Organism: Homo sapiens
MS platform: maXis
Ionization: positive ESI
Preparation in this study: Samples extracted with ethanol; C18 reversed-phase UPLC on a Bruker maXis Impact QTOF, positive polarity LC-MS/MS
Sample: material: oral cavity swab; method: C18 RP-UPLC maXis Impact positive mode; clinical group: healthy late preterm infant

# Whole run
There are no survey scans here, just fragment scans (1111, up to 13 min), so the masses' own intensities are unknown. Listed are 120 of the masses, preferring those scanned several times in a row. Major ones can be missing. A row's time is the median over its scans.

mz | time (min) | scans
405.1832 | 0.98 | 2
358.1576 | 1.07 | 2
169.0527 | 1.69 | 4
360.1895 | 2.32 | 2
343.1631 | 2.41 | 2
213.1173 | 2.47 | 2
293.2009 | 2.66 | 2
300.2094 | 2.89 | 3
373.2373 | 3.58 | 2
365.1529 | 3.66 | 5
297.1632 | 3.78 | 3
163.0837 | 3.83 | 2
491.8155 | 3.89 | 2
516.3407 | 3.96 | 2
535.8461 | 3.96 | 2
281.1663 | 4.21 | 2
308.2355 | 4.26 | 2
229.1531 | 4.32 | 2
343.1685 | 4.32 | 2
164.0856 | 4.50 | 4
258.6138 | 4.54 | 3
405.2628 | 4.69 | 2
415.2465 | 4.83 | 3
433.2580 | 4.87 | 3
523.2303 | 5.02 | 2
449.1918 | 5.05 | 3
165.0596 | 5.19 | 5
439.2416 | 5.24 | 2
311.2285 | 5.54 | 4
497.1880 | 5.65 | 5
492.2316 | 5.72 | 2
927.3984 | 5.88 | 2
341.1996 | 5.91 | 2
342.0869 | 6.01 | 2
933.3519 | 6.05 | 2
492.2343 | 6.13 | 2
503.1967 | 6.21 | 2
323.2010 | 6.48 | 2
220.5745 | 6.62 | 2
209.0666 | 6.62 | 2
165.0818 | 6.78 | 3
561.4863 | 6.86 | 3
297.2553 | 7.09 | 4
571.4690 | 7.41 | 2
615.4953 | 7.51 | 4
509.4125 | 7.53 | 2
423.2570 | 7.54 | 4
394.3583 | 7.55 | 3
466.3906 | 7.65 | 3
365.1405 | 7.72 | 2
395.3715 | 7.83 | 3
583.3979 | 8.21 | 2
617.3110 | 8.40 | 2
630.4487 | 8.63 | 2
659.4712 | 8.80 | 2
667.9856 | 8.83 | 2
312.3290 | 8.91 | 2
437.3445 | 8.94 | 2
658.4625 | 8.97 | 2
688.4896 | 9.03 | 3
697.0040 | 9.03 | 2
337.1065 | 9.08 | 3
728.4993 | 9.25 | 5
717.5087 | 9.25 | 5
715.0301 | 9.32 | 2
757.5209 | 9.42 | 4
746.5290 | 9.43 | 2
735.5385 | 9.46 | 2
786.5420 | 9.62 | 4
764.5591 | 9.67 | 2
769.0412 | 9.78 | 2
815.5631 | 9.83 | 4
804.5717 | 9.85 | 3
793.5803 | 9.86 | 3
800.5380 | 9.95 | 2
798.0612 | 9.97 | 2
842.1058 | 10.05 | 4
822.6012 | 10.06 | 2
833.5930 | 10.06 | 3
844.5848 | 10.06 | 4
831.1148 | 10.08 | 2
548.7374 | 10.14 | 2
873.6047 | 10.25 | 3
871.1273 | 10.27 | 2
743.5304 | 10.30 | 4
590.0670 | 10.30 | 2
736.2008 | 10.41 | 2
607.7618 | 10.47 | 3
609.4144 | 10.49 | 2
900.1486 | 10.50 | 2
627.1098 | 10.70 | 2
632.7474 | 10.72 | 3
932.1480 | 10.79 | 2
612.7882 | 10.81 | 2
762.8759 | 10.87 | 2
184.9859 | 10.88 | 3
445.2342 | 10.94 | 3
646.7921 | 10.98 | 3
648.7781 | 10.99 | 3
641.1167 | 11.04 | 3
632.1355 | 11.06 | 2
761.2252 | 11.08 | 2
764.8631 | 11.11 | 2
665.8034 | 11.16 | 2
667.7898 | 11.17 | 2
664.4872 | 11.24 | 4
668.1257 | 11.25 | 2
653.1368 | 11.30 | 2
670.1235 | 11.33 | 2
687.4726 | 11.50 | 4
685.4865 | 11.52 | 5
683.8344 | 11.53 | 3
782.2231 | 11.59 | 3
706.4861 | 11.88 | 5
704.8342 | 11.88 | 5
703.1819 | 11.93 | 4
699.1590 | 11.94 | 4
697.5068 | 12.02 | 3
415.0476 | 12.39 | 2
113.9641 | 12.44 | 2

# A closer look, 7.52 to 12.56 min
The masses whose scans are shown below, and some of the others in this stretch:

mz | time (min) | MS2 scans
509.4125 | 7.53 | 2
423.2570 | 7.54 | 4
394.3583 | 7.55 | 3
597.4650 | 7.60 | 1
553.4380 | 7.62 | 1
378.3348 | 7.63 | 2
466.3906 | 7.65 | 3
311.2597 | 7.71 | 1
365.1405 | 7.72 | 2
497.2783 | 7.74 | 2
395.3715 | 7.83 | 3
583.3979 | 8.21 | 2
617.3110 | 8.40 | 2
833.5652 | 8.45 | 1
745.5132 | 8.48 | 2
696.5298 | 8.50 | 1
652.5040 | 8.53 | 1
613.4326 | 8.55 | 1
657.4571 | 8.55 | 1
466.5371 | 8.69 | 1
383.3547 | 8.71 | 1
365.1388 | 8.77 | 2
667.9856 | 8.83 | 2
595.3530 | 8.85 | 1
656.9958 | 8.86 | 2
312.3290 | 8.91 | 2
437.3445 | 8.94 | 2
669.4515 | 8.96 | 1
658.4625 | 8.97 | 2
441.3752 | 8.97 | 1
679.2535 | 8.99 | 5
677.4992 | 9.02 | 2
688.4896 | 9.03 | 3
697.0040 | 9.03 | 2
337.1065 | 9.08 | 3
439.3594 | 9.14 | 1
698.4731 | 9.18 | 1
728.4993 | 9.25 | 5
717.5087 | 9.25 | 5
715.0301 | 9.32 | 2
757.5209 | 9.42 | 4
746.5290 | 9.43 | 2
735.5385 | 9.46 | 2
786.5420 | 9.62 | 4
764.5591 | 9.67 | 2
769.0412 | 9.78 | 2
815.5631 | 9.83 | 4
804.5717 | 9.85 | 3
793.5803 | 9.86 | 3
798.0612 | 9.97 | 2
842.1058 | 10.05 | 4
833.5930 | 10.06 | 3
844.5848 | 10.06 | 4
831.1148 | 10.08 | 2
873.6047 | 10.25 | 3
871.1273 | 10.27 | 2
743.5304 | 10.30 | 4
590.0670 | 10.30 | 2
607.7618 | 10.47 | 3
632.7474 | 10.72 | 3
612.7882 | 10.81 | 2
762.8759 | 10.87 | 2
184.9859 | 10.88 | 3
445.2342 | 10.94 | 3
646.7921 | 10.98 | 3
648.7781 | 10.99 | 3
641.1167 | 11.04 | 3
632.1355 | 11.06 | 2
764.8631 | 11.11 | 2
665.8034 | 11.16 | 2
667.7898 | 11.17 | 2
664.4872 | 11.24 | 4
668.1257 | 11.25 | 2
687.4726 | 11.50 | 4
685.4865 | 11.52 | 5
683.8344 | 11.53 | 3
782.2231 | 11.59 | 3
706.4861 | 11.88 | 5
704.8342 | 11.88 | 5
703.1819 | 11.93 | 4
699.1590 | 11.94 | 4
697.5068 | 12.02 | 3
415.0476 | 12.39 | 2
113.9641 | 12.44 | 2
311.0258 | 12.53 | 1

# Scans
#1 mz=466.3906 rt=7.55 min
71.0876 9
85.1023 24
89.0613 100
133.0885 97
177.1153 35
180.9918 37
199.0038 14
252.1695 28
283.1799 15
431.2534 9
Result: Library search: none. No confident formula. Low-mass fragments fit 89.0613 C4H9O2+, 85.1023 C6H13+, 71.0876 C5H11+. Possible markers: 89.0613 (polyethylene glycol unit).

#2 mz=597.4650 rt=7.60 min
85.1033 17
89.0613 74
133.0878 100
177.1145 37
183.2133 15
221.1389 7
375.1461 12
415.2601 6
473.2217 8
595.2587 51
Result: Best ion formula, uncertain: C31H65O10+. This spectrum alone may not be enough to confirm it. Confidence 0.60.
Chance of each structure for C31H64O10 [M+H]+:
CCCCOC(C)COC(C)COC(C)COC(C)COC(C)COC(C)COC(C)COC(C)COC(C)CO (9%)
CCCCOCC(C)OCC(C)OCC(C)OCC(C)OCC(C)OCC(C)OCC(C)OCC(C)OCC(C)O (8%)
not listed (83%)

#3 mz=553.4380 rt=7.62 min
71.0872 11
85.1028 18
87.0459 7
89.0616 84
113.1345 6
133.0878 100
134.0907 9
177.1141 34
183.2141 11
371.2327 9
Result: Best ion formula, uncertain: C29H61O9+. A better scan would help confirm this. Confidence 0.66.
Chance of each structure for C29H60O9 [M+H]+:
CCCCCCCCCCCCCOCCOCCOCCOCCOCCOCCOCCOCCO (23%)
CC(C)CCCCCCCCCCOCCOCCOCCOCCOCCOCCOCCOCCO (3%)
not listed (74%)

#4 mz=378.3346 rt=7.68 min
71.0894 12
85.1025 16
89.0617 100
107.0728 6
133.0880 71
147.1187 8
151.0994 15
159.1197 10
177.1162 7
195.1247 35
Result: Best ion formula, uncertain: C22H45NNaO2+. This ion alone may not settle the call.

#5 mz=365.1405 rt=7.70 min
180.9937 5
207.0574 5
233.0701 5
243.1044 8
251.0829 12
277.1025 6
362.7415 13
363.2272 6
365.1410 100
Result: Best ion formula, uncertain: C20H22NaO5+. A better scan would help confirm this.

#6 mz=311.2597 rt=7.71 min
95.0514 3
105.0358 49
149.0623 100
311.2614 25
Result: Best ion formula, uncertain: C19H35O3+. This ion alone may not settle the call. Much of the strong signal is not assigned to this ion.

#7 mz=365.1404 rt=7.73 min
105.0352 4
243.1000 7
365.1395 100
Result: Likely formula C20H22O5 ([M+Na]+, ion C20H22NaO5+). Confidence 0.83. Class: Benzene and substituted derivatives. A better scan would help confirm this.
Chance of each structure for C20H22O5 [M+Na]+:
Di(propylene glycol) dibenzoate, CC(COCC(C)OC(=O)c1ccccc1)OC(=O)c1ccccc1 (23%)
2-(2-benzoyloxypropoxy)propyl benzoate, CC(COC(=O)c1ccccc1)OCC(C)OC(=O)c1ccccc1 (16%)
3-(3-benzoyloxypropoxy)propyl benzoate, O=C(OCCCOCCCOC(=O)c1ccccc1)c1ccccc1 (12%)
2-(1-benzoyloxypropan-2-yloxy)propyl benzoate, CC(COC(=O)c1ccccc1)OC(C)COC(=O)c1ccccc1 (5%)
not listed (44%)

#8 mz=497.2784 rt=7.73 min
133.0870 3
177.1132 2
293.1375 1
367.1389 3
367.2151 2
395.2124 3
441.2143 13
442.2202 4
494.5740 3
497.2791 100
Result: Best ion formula, uncertain: C24H42NaO9+. A better scan would help confirm this. Confidence 0.70.

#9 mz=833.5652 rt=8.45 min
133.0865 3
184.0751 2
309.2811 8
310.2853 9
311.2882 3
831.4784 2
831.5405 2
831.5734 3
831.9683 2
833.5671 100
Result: Best ion formula, uncertain: C42H82NaO14+. This ion alone may not settle the call. Confidence 0.73.

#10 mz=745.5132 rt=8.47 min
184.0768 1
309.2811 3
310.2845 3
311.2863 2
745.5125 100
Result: Likely formula C38H74O12 ([M+Na]+, ion C38H74NaO12+). This ion alone may not settle the call. Confidence 0.86.

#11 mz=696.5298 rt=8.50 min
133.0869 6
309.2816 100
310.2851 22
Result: [M+NH4]+ of C36H70O11; a weak lead is CCCCCCCCC=CCCCCCCCC(=O)OCCOCCOCCOCCOCCOCCOCCOCCOCCO or something close to it. Confidence 0.56.

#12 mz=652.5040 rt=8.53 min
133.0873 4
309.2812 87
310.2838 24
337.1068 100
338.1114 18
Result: The ion is C34H70NO10+.

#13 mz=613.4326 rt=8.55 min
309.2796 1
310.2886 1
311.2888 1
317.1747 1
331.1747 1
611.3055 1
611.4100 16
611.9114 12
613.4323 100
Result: The ion is C32H62NaO9+. This ion alone may not settle the call.

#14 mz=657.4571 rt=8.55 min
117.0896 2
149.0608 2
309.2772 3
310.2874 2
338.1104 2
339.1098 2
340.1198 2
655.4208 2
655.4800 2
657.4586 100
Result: Best ion formula, uncertain: C34H66NaO10+. A better scan would help confirm this.

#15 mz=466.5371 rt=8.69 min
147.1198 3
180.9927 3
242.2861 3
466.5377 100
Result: Best ion formula, uncertain: C32H68N+.

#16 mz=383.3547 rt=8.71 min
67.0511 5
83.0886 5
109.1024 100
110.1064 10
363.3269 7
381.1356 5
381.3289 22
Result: Likely formula C24H46O3 ([M+H]+, ion C24H47O3+). A better scan would help confirm this. Confidence 0.91.

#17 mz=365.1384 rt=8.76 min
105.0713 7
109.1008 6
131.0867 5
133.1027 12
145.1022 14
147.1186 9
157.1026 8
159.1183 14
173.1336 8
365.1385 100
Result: Peaks explained: 159.1183 C12H15+, 145.1022 C11H13+. Best ion formula, uncertain: C22H21O5+. Confidence 0.68.

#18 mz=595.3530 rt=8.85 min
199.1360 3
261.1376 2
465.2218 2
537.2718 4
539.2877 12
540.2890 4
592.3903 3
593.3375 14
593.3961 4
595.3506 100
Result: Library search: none. No confident formula. Mass differences fit C4H8 to 539.2877.

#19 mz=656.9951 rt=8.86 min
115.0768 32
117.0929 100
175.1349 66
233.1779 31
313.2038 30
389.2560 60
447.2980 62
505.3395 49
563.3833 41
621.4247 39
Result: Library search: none. No confident formula. Low-mass fragments fit 117.0929 C6H13O2+.

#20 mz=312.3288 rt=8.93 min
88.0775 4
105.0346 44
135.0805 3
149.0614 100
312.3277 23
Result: The ion is C20H42NO+. A better scan would help confirm this. Much of the strong signal is not assigned to this ion.

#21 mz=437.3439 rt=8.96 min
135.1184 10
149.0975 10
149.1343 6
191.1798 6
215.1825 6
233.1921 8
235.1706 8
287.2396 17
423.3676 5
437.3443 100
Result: Best ion formula, uncertain: C30H45O2+. Confidence 0.80.

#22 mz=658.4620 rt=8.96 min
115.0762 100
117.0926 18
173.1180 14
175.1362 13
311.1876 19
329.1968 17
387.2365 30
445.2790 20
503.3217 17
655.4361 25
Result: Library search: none. No confident formula.

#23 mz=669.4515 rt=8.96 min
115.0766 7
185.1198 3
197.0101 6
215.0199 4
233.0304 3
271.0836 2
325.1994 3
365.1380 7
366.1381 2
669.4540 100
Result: Best ion formula, uncertain: C35H67NaO8P+. This ion alone may not settle the call.

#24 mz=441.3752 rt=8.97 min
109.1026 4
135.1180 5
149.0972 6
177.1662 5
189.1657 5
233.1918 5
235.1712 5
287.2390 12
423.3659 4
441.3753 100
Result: Likely formula C30H48O2 ([M+H]+, ion C30H49O2+). Confidence 0.91. Class: Prenol lipids. A better scan would help confirm this.
Chance of each structure for C30H48O2 [M+H]+:
11-oxo-alpha-amyrin, CC1CCC2(C)CCC3(C)C(=CC(=O)C4C5(C)CCC(O)C(C)(C)C5CCC43C)C2C1C (26%)
11-oxo-beta-amyrin, CC1(C)CCC2(C)CCC3(C)C(=CC(=O)C4C5(C)CCC(O)C(C)(C)C5CCC43C)C2C1 (18%)
not listed (56%)

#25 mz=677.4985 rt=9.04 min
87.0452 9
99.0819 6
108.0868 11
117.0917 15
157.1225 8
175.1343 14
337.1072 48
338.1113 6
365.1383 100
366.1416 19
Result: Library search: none. No confident formula. Low-mass fragments fit 87.0452 C4H7O2+.

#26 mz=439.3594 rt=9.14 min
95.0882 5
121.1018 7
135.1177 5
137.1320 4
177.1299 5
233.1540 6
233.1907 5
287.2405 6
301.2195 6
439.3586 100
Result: Likely formula C30H46O2 ([M+H]+, ion C30H47O2+). Confidence 0.83.
Chance of each structure for C30H46O2 [M+H]+:
Olean-12-ene-3,11-dione, CC1(C)CCC2(C)CCC3(C)C(=CC(=O)C4C5(C)CCC(=O)C(C)(C)C5CCC43C)C2C1 (9%)
CC1CCC2(C)CCC3(C)C(=CC(=O)C4C5(C)CCC(=O)C(C)(C)C5CCC43C)C2C1C (6%)
CC1(CO)CCC2(C)CCC3(C)C(=CC(=O)C4C5(C)CC=CC(C)(C)C5CCC43C)C2C1 (6%)
not listed (79%)

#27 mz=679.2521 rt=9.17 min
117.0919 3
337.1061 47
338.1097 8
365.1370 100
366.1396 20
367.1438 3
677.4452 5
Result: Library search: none. Formula candidates: C40H39O10+ 0.13.

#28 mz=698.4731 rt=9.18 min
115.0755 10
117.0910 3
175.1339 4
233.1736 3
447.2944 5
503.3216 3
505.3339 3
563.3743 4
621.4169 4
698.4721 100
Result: Tentatively the lipid PC 30:4 (C38H68NO8P, [M+H]+). A better scan would help confirm this. Confidence 0.67.

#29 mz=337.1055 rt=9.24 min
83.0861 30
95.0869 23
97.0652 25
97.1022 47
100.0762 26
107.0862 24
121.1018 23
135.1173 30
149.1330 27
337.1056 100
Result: Best ion formula, uncertain: C18H18NaO5+. A better scan would help confirm this. Confidence 0.83.

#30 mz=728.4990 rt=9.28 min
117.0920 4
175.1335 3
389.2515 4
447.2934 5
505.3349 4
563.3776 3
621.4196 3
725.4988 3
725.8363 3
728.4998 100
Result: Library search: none. Formula candidates: C39H70NO11+ 0.12.

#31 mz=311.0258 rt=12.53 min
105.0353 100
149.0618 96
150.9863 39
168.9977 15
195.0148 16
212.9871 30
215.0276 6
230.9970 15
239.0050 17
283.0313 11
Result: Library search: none. Formula candidates: C13H12ClN2O3S+ 0.12. Mass differences fit CO to 283.0313.

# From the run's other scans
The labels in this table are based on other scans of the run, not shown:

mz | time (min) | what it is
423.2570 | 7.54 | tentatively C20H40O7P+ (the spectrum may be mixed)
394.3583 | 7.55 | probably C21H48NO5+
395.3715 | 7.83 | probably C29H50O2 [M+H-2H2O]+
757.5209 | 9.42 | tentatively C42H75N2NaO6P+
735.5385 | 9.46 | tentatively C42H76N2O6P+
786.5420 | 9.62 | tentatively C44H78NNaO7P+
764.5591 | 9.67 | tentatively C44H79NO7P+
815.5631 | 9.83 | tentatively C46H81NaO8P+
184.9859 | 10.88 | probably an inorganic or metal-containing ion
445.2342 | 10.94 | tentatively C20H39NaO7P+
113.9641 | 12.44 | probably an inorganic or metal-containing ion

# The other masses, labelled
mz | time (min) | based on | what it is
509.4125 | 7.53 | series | likely a PEG-type polymer or detergent, in a series 44.026 Da apart in neutral mass
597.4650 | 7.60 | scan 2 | tentatively C31H65O10+, in a PEG-type series, so probably a contaminant
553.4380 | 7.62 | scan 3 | tentatively C29H61O9+, in a PEG-type series, so probably a contaminant
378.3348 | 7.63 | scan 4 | tentatively C22H45NNaO2+
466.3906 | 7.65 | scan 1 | not assigned
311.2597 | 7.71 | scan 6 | tentatively C19H35O3+ (the spectrum may be mixed)
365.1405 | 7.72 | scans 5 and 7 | probably C20H22O5 [M+Na]+
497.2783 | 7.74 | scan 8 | tentatively C24H42NaO9+
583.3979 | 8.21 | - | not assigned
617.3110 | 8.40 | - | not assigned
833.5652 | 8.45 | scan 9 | tentatively C42H82NaO14+
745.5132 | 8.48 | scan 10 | probably C38H74O12 [M+Na]+
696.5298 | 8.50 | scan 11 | tentatively CCCCCCCCC=CCCCCCCCC(=O)OCCOCCOCCOCCOCCOCCOCCOCCOCCO or an isomer, C36H70O11 [M+NH4]+, usually a lab contaminant
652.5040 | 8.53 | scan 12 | probably C34H70NO10+
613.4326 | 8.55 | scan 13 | probably C32H62NaO9+
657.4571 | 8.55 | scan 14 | tentatively C34H66NaO10+
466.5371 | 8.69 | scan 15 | tentatively C32H68N+
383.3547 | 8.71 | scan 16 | probably C24H46O3 [M+H]+
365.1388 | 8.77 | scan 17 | tentatively C22H21O5+
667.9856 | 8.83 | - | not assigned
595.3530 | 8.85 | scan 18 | not assigned
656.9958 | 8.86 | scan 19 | not assigned
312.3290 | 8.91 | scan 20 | probably C20H42NO+ (the spectrum may be mixed)
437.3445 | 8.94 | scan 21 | tentatively C30H45O2+
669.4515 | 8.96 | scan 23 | tentatively C35H67NaO8P+
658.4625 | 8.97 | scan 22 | not assigned
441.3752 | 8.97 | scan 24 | probably C30H48O2 [M+H]+
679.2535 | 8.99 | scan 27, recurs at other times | not assigned (perhaps background, or a peak's tail)
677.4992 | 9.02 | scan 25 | not assigned
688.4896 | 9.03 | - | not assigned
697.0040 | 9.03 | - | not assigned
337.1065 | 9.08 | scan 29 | tentatively C18H18NaO5+
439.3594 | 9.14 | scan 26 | probably C30H46O2 [M+H]+
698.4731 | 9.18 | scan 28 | tentatively PC 30:4, C38H68NO8P [M+H]+
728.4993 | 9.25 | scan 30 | not assigned
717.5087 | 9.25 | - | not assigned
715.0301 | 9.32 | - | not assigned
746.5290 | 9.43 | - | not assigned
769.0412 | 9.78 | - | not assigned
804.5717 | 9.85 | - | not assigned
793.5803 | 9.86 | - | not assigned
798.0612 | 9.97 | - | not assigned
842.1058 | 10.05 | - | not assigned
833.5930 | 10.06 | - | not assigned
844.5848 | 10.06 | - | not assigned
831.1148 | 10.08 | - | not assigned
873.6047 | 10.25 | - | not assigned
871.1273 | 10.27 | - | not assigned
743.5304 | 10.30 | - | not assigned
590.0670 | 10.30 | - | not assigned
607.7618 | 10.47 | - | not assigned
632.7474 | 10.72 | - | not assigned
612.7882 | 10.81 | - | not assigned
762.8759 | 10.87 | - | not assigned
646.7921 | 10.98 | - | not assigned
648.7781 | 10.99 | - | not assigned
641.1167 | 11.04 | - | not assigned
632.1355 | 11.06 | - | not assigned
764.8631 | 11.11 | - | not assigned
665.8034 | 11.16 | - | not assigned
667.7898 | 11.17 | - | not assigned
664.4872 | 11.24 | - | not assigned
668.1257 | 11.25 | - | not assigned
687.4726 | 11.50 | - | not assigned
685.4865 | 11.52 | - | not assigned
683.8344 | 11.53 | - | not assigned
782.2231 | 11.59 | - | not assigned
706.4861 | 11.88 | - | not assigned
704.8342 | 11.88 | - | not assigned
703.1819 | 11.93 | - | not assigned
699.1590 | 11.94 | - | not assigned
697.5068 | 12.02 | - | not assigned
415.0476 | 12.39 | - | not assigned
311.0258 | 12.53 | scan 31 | not assigned